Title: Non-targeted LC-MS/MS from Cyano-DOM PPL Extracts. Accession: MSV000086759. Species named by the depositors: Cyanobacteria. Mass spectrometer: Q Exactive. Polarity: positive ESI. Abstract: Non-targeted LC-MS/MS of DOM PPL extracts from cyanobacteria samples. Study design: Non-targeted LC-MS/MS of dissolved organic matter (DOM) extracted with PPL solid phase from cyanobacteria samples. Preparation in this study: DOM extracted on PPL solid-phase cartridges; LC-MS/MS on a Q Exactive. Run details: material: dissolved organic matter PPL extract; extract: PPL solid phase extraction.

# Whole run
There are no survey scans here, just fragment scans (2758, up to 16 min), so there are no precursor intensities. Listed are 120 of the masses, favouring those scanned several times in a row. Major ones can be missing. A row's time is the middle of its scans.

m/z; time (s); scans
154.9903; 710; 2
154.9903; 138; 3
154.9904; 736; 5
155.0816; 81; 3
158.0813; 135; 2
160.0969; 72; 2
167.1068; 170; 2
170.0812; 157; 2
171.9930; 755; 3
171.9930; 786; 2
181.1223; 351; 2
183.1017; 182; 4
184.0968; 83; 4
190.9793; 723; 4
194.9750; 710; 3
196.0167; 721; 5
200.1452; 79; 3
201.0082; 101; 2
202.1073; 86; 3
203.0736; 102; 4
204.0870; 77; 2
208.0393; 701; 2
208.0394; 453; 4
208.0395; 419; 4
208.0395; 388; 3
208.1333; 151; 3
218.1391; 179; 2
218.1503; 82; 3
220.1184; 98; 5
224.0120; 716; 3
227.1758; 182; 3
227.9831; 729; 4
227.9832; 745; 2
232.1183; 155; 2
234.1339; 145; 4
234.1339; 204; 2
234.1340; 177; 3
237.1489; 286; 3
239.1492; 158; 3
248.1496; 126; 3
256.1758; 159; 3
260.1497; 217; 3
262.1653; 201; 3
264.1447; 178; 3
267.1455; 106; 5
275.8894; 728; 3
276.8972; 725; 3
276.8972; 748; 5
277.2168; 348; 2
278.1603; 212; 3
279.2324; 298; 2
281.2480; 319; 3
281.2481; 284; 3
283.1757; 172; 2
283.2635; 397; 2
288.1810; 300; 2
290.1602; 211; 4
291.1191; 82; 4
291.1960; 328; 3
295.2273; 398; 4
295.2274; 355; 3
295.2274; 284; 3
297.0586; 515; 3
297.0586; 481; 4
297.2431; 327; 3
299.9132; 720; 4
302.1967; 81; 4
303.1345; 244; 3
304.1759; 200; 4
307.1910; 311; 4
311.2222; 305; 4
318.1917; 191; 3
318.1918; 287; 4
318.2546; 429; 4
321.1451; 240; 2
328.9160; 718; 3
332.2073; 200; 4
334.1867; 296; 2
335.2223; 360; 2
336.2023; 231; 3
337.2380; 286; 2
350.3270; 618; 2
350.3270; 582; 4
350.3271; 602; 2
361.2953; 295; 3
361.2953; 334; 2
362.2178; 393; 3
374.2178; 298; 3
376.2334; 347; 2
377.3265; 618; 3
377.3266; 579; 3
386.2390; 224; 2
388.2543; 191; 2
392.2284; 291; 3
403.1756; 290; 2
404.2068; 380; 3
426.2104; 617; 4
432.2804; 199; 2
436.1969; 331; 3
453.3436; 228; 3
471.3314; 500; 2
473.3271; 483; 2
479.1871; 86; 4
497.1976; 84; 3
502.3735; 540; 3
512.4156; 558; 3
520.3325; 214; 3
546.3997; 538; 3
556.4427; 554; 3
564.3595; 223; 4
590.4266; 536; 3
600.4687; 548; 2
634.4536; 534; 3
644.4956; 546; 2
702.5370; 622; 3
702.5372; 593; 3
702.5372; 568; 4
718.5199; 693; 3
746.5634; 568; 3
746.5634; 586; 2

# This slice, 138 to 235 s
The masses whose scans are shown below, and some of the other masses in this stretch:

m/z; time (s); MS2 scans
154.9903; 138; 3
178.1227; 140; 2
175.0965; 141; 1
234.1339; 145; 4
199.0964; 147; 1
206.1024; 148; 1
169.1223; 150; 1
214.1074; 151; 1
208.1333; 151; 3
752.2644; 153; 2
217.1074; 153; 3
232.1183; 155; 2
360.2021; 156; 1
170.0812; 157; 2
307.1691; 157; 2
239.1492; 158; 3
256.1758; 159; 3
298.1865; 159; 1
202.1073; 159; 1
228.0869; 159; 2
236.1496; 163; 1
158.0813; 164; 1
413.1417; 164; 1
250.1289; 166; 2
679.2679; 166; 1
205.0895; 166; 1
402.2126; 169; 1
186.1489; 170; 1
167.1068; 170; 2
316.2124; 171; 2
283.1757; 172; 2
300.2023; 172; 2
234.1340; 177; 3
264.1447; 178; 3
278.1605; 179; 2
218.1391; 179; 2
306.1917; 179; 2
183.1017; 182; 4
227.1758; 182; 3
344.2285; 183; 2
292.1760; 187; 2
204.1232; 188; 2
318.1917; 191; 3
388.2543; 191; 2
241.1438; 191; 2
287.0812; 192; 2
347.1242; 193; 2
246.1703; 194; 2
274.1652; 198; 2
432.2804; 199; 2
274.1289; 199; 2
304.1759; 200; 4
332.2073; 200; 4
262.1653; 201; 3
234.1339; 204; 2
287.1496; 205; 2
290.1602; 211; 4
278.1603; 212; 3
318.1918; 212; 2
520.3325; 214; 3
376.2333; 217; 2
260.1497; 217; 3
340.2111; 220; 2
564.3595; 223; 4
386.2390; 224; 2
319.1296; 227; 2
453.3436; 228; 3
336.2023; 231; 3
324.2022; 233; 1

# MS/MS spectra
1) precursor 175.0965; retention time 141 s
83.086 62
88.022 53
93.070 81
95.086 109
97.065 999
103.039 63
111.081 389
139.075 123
The ion is C8H15O4+. Confidence 0.99.
Peaks:
83.086 C6H11+
93.070 C7H9+
95.086 C7H11+
97.065 C6H9O+
103.039 C4H7O3+
111.081 C7H11O+
139.075 C8H11O2+

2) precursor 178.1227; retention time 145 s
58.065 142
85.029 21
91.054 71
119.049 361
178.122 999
The ion is C11H16NO+. Confidence 1.00.
Structure candidates for C11H16NO [M]+, most likely first:
(3-formylphenyl)methyl-trimethylazanium, C[N+](C)(C)Cc1cccc(C=O)c1, p=0.15
(2-formylphenyl)methyl-trimethylazanium, C[N+](C)(C)Cc1ccccc1C=O, p=0.15
trimethyl(phenacyl)azanium, C[N+](C)(C)CC(=O)c1ccccc1, p=0.15
(4-formylphenyl)methyl-trimethylazanium, C[N+](C)(C)Cc1ccc(C=O)cc1, p=0.04
other, p=0.51
Peaks:
58.065 C3H8N+
91.054 C7H7+
119.049 C8H7O+
178.122 C11H16NO+ precursor

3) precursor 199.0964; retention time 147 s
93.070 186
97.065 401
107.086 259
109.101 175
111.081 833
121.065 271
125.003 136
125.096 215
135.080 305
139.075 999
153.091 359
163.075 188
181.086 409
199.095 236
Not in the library, but it fragments like Hydroxyphenyllactic acid (O=C(O)C(O)Cc1ccc(O)cc1) offset by +16.0313 = +CH4. So [M+H]+ of C10H14O4. The formula is firmer than the structure.
Peaks:
93.070 C7H9+
97.065 C6H9O+
107.086 C8H11+
109.101 C8H13+
111.081 C7H11O+
121.065 C8H9O+
125.096 C8H13O+
135.080 C9H11O+
139.075 C8H11O2+
153.091 C9H13O2+
163.075 C10H11O2+
181.086 C10H13O3+
199.095 C10H15O4+ precursor

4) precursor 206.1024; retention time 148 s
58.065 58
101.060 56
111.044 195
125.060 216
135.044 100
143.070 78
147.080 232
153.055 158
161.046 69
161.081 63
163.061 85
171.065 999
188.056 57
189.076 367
Likely formula C8H12O5 ([M+NH4]+, ion C8H16NO5+). Confidence 0.95.
Peaks:
101.060 C5H9O2+
111.044 C6H7O2+
125.060 C7H9O2+
135.044 C8H7O2+
143.070 C7H11O3+
153.055 C8H9O3+
161.081 C7H13O4+
171.065 C8H11O4+
189.076 C8H13O5+

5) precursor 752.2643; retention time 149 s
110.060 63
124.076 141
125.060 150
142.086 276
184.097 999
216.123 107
Precursor ion composition C24H50NO25+; no structure assigned.
Peaks:
125.060 C7H9O2+
184.097 C9H14NO3+
216.123 C10H18NO4+

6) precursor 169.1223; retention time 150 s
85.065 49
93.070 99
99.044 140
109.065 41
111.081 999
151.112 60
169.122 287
The ion is C10H17O2+. Confidence 1.00.
Peaks:
85.065 C5H9O+
93.070 C7H9+
99.044 C5H7O2+
109.065 C7H9O+
111.081 C7H11O+
151.112 C10H15O+
169.122 C10H17O2+ precursor

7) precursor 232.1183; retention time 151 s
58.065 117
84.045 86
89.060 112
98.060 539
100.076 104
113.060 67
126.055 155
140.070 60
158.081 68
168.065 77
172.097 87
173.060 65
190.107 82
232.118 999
The ion is C10H18NO5+. Confidence 0.99.
Peaks:
58.065 C3H8N+
84.045 C4H6NO+
89.060 C4H9O2+
98.060 C5H8NO+
100.076 C5H10NO+
113.060 C6H9O2+
126.055 C6H8NO2+
140.070 C7H10NO2+
158.081 C7H12NO3+
168.065 C8H10NO3+
172.097 C8H14NO3+
190.107 C8H16NO4+
232.118 C10H18NO5+ precursor

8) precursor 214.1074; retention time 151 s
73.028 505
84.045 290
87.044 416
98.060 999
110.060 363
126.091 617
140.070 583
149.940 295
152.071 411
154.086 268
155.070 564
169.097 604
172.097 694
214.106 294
The ion is C10H16NO4+. Confidence 0.99.
Peaks:
73.028 C3H5O2+
84.045 C4H6NO+
87.044 C4H7O2+
98.060 C5H8NO+
110.060 C6H8NO+
126.091 C7H12NO+
140.070 C7H10NO2+
152.071 C8H10NO2+
154.086 C8H12NO2+
155.070 C8H11O3+
172.097 C8H14NO3+
214.106 C10H16NO4+ precursor

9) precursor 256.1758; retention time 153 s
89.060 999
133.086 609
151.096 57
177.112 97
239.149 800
pentaethylene glycol, OCCOCCOCCOCCOCCO; C10H22O6, [M+NH4]+. No standard was run. Confidence 0.91. Class: Organooxygen compounds.
Structure candidates for C10H22O6 [M+NH4]+, most likely first:
pentaethylene glycol, OCCOCCOCCOCCOCCO, p=0.91
other, p=0.09
Peaks:
89.060 C4H9O2+ from *CCOCCO
133.086 C6H13O3+ from *CCOCCOCCO
151.096 C6H15O4+ from *OCCOCCOCCO
177.112 C8H17O4+ from *CCOCCOCCOCCO
239.149 C10H23O6+

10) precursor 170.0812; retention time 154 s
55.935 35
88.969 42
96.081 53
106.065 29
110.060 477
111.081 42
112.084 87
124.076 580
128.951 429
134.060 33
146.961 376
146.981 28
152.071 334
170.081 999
The ion is C8H12NO3+. Confidence 0.97.
Peaks:
96.081 C6H10N+
106.065 C7H8N+
110.060 C6H8NO+
111.081 C7H11O+
124.076 C7H10NO+
134.060 C8H8NO+
152.071 C8H10NO2+
170.081 C8H12NO3+ precursor

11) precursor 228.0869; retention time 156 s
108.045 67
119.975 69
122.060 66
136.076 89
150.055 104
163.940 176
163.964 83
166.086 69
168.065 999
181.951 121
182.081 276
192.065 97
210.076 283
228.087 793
Likely formula C10H13NO5 ([M+H]+, ion C10H14NO5+). Confidence 0.91.
Structure candidates for C10H13NO5 [M+H]+, most likely first:
O=C(O)CCc1c[nH]c(CO)c1CC(=O)O, p=0.07
2-[(3-oxocyclohexen-1-yl)amino]butanedioic acid, O=C(O)CC(NC1=CC(=O)CCC1)C(=O)O, p=0.04
other, p=0.89
Peaks:
108.045 C6H6NO+
122.060 C7H8NO+
136.076 C8H10NO+
150.055 C8H8NO2+
166.086 C9H12NO2+
168.065 C8H10NO3+
182.081 C9H12NO3+
192.065 C10H10NO3+
210.076 C10H12NO4+
228.087 C10H14NO5+ precursor

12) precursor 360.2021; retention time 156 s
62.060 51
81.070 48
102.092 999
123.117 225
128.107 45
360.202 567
The ion is C17H30NO7+. Confidence 0.97.
Peaks:
62.060 C2H8NO+
81.070 C6H9+
102.092 C5H12NO+
123.117 C9H15+
128.107 C7H14NO+
360.202 C17H30NO7+ precursor

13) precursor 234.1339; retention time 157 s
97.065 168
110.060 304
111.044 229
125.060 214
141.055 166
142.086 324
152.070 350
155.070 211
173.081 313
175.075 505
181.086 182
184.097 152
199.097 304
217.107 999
The ion is C10H20NO5+. Confidence 1.00.
Peaks:
97.065 C6H9O+
111.044 C6H7O2+
125.060 C7H9O2+
141.055 C7H9O3+
152.070 C8H10NO2+
155.070 C8H11O3+
173.081 C8H13O4+
181.086 C10H13O3+
184.097 C9H14NO3+
199.097 C10H15O4+
217.107 C10H17O5+

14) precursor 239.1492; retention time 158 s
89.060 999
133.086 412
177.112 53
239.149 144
Appears at about the same time as scan 9, and the two masses fit one molecule, C10H22O6, as [M+NH4]+ there and [M+H]+ here. So this ion is probably C10H23O6+.
Peaks:
89.060 C4H9O2+
133.086 C6H13O3+
177.112 C8H17O4+
239.149 C10H23O6+ precursor

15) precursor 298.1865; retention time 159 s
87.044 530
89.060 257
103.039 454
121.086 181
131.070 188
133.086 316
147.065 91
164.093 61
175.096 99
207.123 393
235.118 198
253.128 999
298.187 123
Likely formula C12H24O7 ([M+NH4]+, ion C12H28NO7+). Confidence 0.97. Class: Carboxylic acids and derivatives.
Structure candidates for C12H24O7 [M+NH4]+, most likely first:
CCOC(=O)COCCOCCOCCOCCO, p=0.48
other, p=0.52
Peaks:
87.044 C4H7O2+
89.060 C4H9O2+
103.039 C4H7O3+
121.086 C5H13O3+
131.070 C6H11O3+
133.086 C6H13O3+
147.065 C6H11O4+
207.123 C9H19O5+
235.118 C10H19O6+
253.128 C10H21O7+
298.187 C12H28NO7+ precursor

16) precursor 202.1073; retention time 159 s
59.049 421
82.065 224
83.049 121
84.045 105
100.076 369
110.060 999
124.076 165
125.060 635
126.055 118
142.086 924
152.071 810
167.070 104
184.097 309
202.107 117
The ion is C9H16NO4+. Confidence 0.93.
Peaks:
59.049 C3H7O+
82.065 C5H8N+
83.049 C5H7O+
84.045 C4H6NO+
100.076 C5H10NO+
110.060 C6H8NO+
124.076 C7H10NO+
125.060 C7H9O2+
126.055 C6H8NO2+
142.086 C7H12NO2+
152.071 C8H10NO2+
167.070 C9H11O3+
184.097 C9H14NO3+
202.107 C9H16NO4+ precursor

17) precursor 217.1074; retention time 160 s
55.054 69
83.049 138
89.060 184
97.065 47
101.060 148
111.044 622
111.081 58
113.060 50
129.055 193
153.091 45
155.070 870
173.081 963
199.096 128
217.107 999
The ion is C10H17O5+. Confidence 0.99.
Peaks:
55.054 C4H7+
83.049 C5H7O+
89.060 C4H9O2+
97.065 C6H9O+
101.060 C5H9O2+
111.044 C6H7O2+
111.081 C7H11O+
113.060 C6H9O2+
129.055 C6H9O3+
153.091 C9H13O2+
155.070 C8H11O3+
173.081 C8H13O4+
199.096 C10H15O4+
217.107 C10H17O5+ precursor

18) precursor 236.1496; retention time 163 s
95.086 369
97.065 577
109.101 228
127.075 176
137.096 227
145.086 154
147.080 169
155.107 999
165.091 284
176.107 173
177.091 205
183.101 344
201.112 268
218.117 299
Likely formula C10H18O5 ([M+NH4]+, ion C10H22NO5+). Confidence 0.99.
Peaks:
95.086 C7H11+
97.065 C6H9O+
109.101 C8H13+
127.075 C7H11O2+
137.096 C9H13O+
145.086 C7H13O3+
147.080 C10H11O+
155.107 C9H15O2+
165.091 C10H13O2+
183.101 C10H15O3+
201.112 C10H17O4+

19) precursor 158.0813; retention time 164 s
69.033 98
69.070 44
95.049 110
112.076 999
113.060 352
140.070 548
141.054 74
The ion is C7H12NO3+. Confidence 1.00.
Peaks:
69.033 C4H5O+
69.070 C5H9+
95.049 C6H7O+
112.076 C6H10NO+
113.060 C6H9O2+
140.070 C7H10NO2+
141.054 C7H9O3+

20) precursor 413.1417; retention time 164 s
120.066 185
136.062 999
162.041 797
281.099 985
Level 2: N6-Threonylcarbamoyladenosine | C15H20N6O8 | [M+H]+ | CC(O)C(NC(=O)Nc1ncnc2c1ncn2C1OC(CO)C(O)C1O)C(=O)O A positional isomer or stereoisomer could give the same spectrum.
Peaks:
120.066 C4H10NO3+ from *NC(C(=O)O)C(C)O
136.062 C5H6N5+ protonated adenine
162.041 C6H4N5O+
281.099 C10H13N6O4+ from *n1cnc2c(NC(=O)NC(C(=O)O)C(C)O)ncnc21

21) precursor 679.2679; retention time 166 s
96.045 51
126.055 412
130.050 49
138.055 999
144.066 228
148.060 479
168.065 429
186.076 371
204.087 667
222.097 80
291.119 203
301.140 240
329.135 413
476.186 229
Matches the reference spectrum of (NAG)(anNAM)-Ae. Formula C27H42N4O16, ion [M+H]+, structure CC(=O)NC1C(OC2C3COC(O3)C(NC(C)=O)C2OC(C)C(=O)NC(C)C(=O)NC(CCC(=O)O)C(=O)O)OC(CO)C(O)C1O.
Peaks:
96.045 C5H6NO+
126.055 C6H8NO2+
130.050 C5H8NO3+
138.055 C7H8NO2+
144.066 C6H10NO3+
148.060 C5H10NO4+ from *NC(CCC(=O)O)C(=O)O
168.065 C8H10NO3+
186.076 C8H12NO4+
204.087 C8H14NO5+ HexNAc oxonium
291.119 C11H19N2O7+ from *OC(C)C(=O)NC(C)C(=O)NC(CCC(=O)O)C(=O)O
301.140 C13H21N2O6+
329.135 C14H21N2O7+

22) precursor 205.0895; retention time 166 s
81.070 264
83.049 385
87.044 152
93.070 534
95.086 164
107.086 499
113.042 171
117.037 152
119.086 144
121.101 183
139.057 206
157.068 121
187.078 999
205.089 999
The ion is C9H17O3S+. Confidence 0.99.
Peaks:
81.070 C6H9+
83.049 C5H7O+
87.044 C4H7O2+
93.070 C7H9+
95.086 C7H11+
107.086 C8H11+
113.042 C6H9S+
117.037 C5H9OS+
119.086 C9H11+
121.101 C9H13+
139.057 C8H11S+
157.068 C8H13OS+
187.078 C9H15O2S+
205.089 C9H17O3S+ precursor

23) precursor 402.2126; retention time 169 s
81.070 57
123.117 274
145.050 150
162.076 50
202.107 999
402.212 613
Likely formula C19H31NO8 ([M+H]+, ion C19H32NO8+). Confidence 0.98. Class: Carboxylic acids and derivatives.
Structure candidates for C19H31NO8 [M+H]+, most likely first:
CC1(C)CC(OC(=O)CCC(=O)O)CC(C)(C)N1CCOC(=O)CCC(=O)O (in silico), p=0.22
other, p=0.78
Peaks:
81.070 C6H9+
123.117 C9H15+
145.050 C6H9O4+
162.076 C6H12NO4+
202.107 C9H16NO4+
402.212 C19H32NO8+ precursor

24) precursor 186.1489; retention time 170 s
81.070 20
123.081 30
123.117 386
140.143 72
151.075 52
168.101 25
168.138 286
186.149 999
Likely formula C10H19NO2 ([M+H]+, ion C10H20NO2+). Confidence 0.87.
Peaks:
81.070 C6H9+
123.081 C8H11O+
123.117 C9H15+
140.143 C9H18N+
168.138 C10H18NO+
186.149 C10H20NO2+ precursor

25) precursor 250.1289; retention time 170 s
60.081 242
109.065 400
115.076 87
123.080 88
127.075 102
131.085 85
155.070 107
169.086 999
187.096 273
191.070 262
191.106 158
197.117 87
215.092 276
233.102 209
The ion is C10H20NO6+. Confidence 1.00.
Peaks:
109.065 C7H9O+
115.076 C6H11O2+
123.080 C8H11O+
127.075 C7H11O2+
155.070 C8H11O3+
169.086 C9H13O3+
187.096 C9H15O4+
215.092 C10H15O5+
233.102 C10H17O6+

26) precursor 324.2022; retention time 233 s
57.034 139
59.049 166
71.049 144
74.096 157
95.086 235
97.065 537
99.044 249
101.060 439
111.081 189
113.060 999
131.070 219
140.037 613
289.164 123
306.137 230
Likely formula C14H26O7 ([M+NH4]+, ion C14H30NO7+). Confidence 0.82.
Peaks:
57.034 C3H5O+
59.049 C3H7O+
71.049 C4H7O+
95.086 C7H11+
97.065 C6H9O+
99.044 C5H7O2+
101.060 C5H9O2+
111.081 C7H11O+
113.060 C6H9O2+
131.070 C6H11O3+
289.164 C14H25O6+

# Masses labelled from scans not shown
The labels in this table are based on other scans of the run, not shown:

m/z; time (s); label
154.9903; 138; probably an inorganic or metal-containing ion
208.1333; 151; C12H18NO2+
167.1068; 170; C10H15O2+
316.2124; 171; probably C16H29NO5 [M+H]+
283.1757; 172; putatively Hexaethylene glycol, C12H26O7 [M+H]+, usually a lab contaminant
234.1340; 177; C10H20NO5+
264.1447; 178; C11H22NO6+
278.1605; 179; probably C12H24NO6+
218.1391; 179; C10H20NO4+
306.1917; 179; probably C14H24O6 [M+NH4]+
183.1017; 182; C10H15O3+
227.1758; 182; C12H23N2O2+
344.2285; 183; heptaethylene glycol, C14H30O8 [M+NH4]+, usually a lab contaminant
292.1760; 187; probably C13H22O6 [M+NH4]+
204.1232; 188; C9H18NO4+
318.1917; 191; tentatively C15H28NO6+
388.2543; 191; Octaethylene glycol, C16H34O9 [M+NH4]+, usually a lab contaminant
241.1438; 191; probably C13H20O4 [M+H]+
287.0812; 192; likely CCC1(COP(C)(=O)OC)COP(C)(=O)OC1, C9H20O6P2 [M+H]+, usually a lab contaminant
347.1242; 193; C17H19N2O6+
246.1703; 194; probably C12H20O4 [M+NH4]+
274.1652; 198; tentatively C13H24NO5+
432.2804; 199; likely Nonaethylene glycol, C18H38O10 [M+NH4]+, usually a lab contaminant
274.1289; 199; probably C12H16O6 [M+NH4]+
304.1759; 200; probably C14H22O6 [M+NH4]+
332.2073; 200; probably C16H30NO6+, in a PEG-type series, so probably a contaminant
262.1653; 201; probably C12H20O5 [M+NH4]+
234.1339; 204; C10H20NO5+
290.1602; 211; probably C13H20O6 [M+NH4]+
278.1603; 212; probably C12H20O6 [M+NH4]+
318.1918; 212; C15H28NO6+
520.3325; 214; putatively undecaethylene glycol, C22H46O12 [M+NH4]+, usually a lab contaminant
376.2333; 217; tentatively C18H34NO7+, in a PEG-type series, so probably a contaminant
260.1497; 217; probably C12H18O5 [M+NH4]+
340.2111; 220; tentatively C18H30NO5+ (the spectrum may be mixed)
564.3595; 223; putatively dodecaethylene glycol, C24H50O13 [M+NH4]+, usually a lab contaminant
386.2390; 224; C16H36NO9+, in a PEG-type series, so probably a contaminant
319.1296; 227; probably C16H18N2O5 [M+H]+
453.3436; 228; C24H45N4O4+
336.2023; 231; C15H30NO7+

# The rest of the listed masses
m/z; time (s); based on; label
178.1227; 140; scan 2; C11H16NO+
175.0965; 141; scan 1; C8H15O4+
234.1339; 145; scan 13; C10H20NO5+
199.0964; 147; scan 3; probably C10H14O4 [M+H]+
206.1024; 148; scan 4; probably C8H12O5 [M+NH4]+
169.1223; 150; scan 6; C10H17O2+
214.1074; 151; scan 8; C10H16NO4+
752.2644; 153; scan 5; C24H50NO25+
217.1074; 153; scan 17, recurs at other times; C10H17O5+ (perhaps background, or a peak's tail)
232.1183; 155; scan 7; C10H18NO5+
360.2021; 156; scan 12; C17H30NO7+
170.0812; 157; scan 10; C8H12NO3+
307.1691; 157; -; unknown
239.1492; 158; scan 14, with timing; probably [M+H]+ of the molecule that gives 256.1758 (pentaethylene glycol), usually a lab contaminant
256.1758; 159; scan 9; pentaethylene glycol, C10H22O6 [M+NH4]+, usually a lab contaminant
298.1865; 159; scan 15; probably C12H24O7 [M+NH4]+
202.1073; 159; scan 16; C9H16NO4+
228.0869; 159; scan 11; probably C10H13NO5 [M+H]+
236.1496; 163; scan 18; probably C10H18O5 [M+NH4]+
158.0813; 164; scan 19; C7H12NO3+
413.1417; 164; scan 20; putatively N6-Threonylcarbamoyladenosine, C15H20N6O8 [M+H]+
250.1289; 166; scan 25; C10H20NO6+
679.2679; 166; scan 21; putatively (NAG)(anNAM)-Ae, C27H42N4O16 [M+H]+
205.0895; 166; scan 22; C9H17O3S+
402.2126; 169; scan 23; probably C19H31NO8 [M+H]+
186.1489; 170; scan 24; probably C10H19NO2 [M+H]+
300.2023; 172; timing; probably [M+NH4]+ of the molecule that gives 283.1757 (putatively Hexaethylene glycol), usually a lab contaminant
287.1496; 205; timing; probably [M+H]+ of the molecule that gives 304.1759 (C14H22O6)
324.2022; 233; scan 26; probably C14H26O7 [M+NH4]+

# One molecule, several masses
- At 159 s, 2 masses probably come from one molecule, pentaethylene glycol (C10H22O6), usually a lab contaminant: 256.1758 [M+NH4]+ and 239.1492 [M+H]+.
- At 172 s, 2 masses probably come from one molecule, putatively Hexaethylene glycol (C12H26O7), usually a lab contaminant: 283.1757 [M+H]+ and 300.2023 [M+NH4]+.
- At 200 s, 2 masses probably come from one molecule, C14H22O6: 304.1759 [M+NH4]+ and 287.1496 [M+H]+.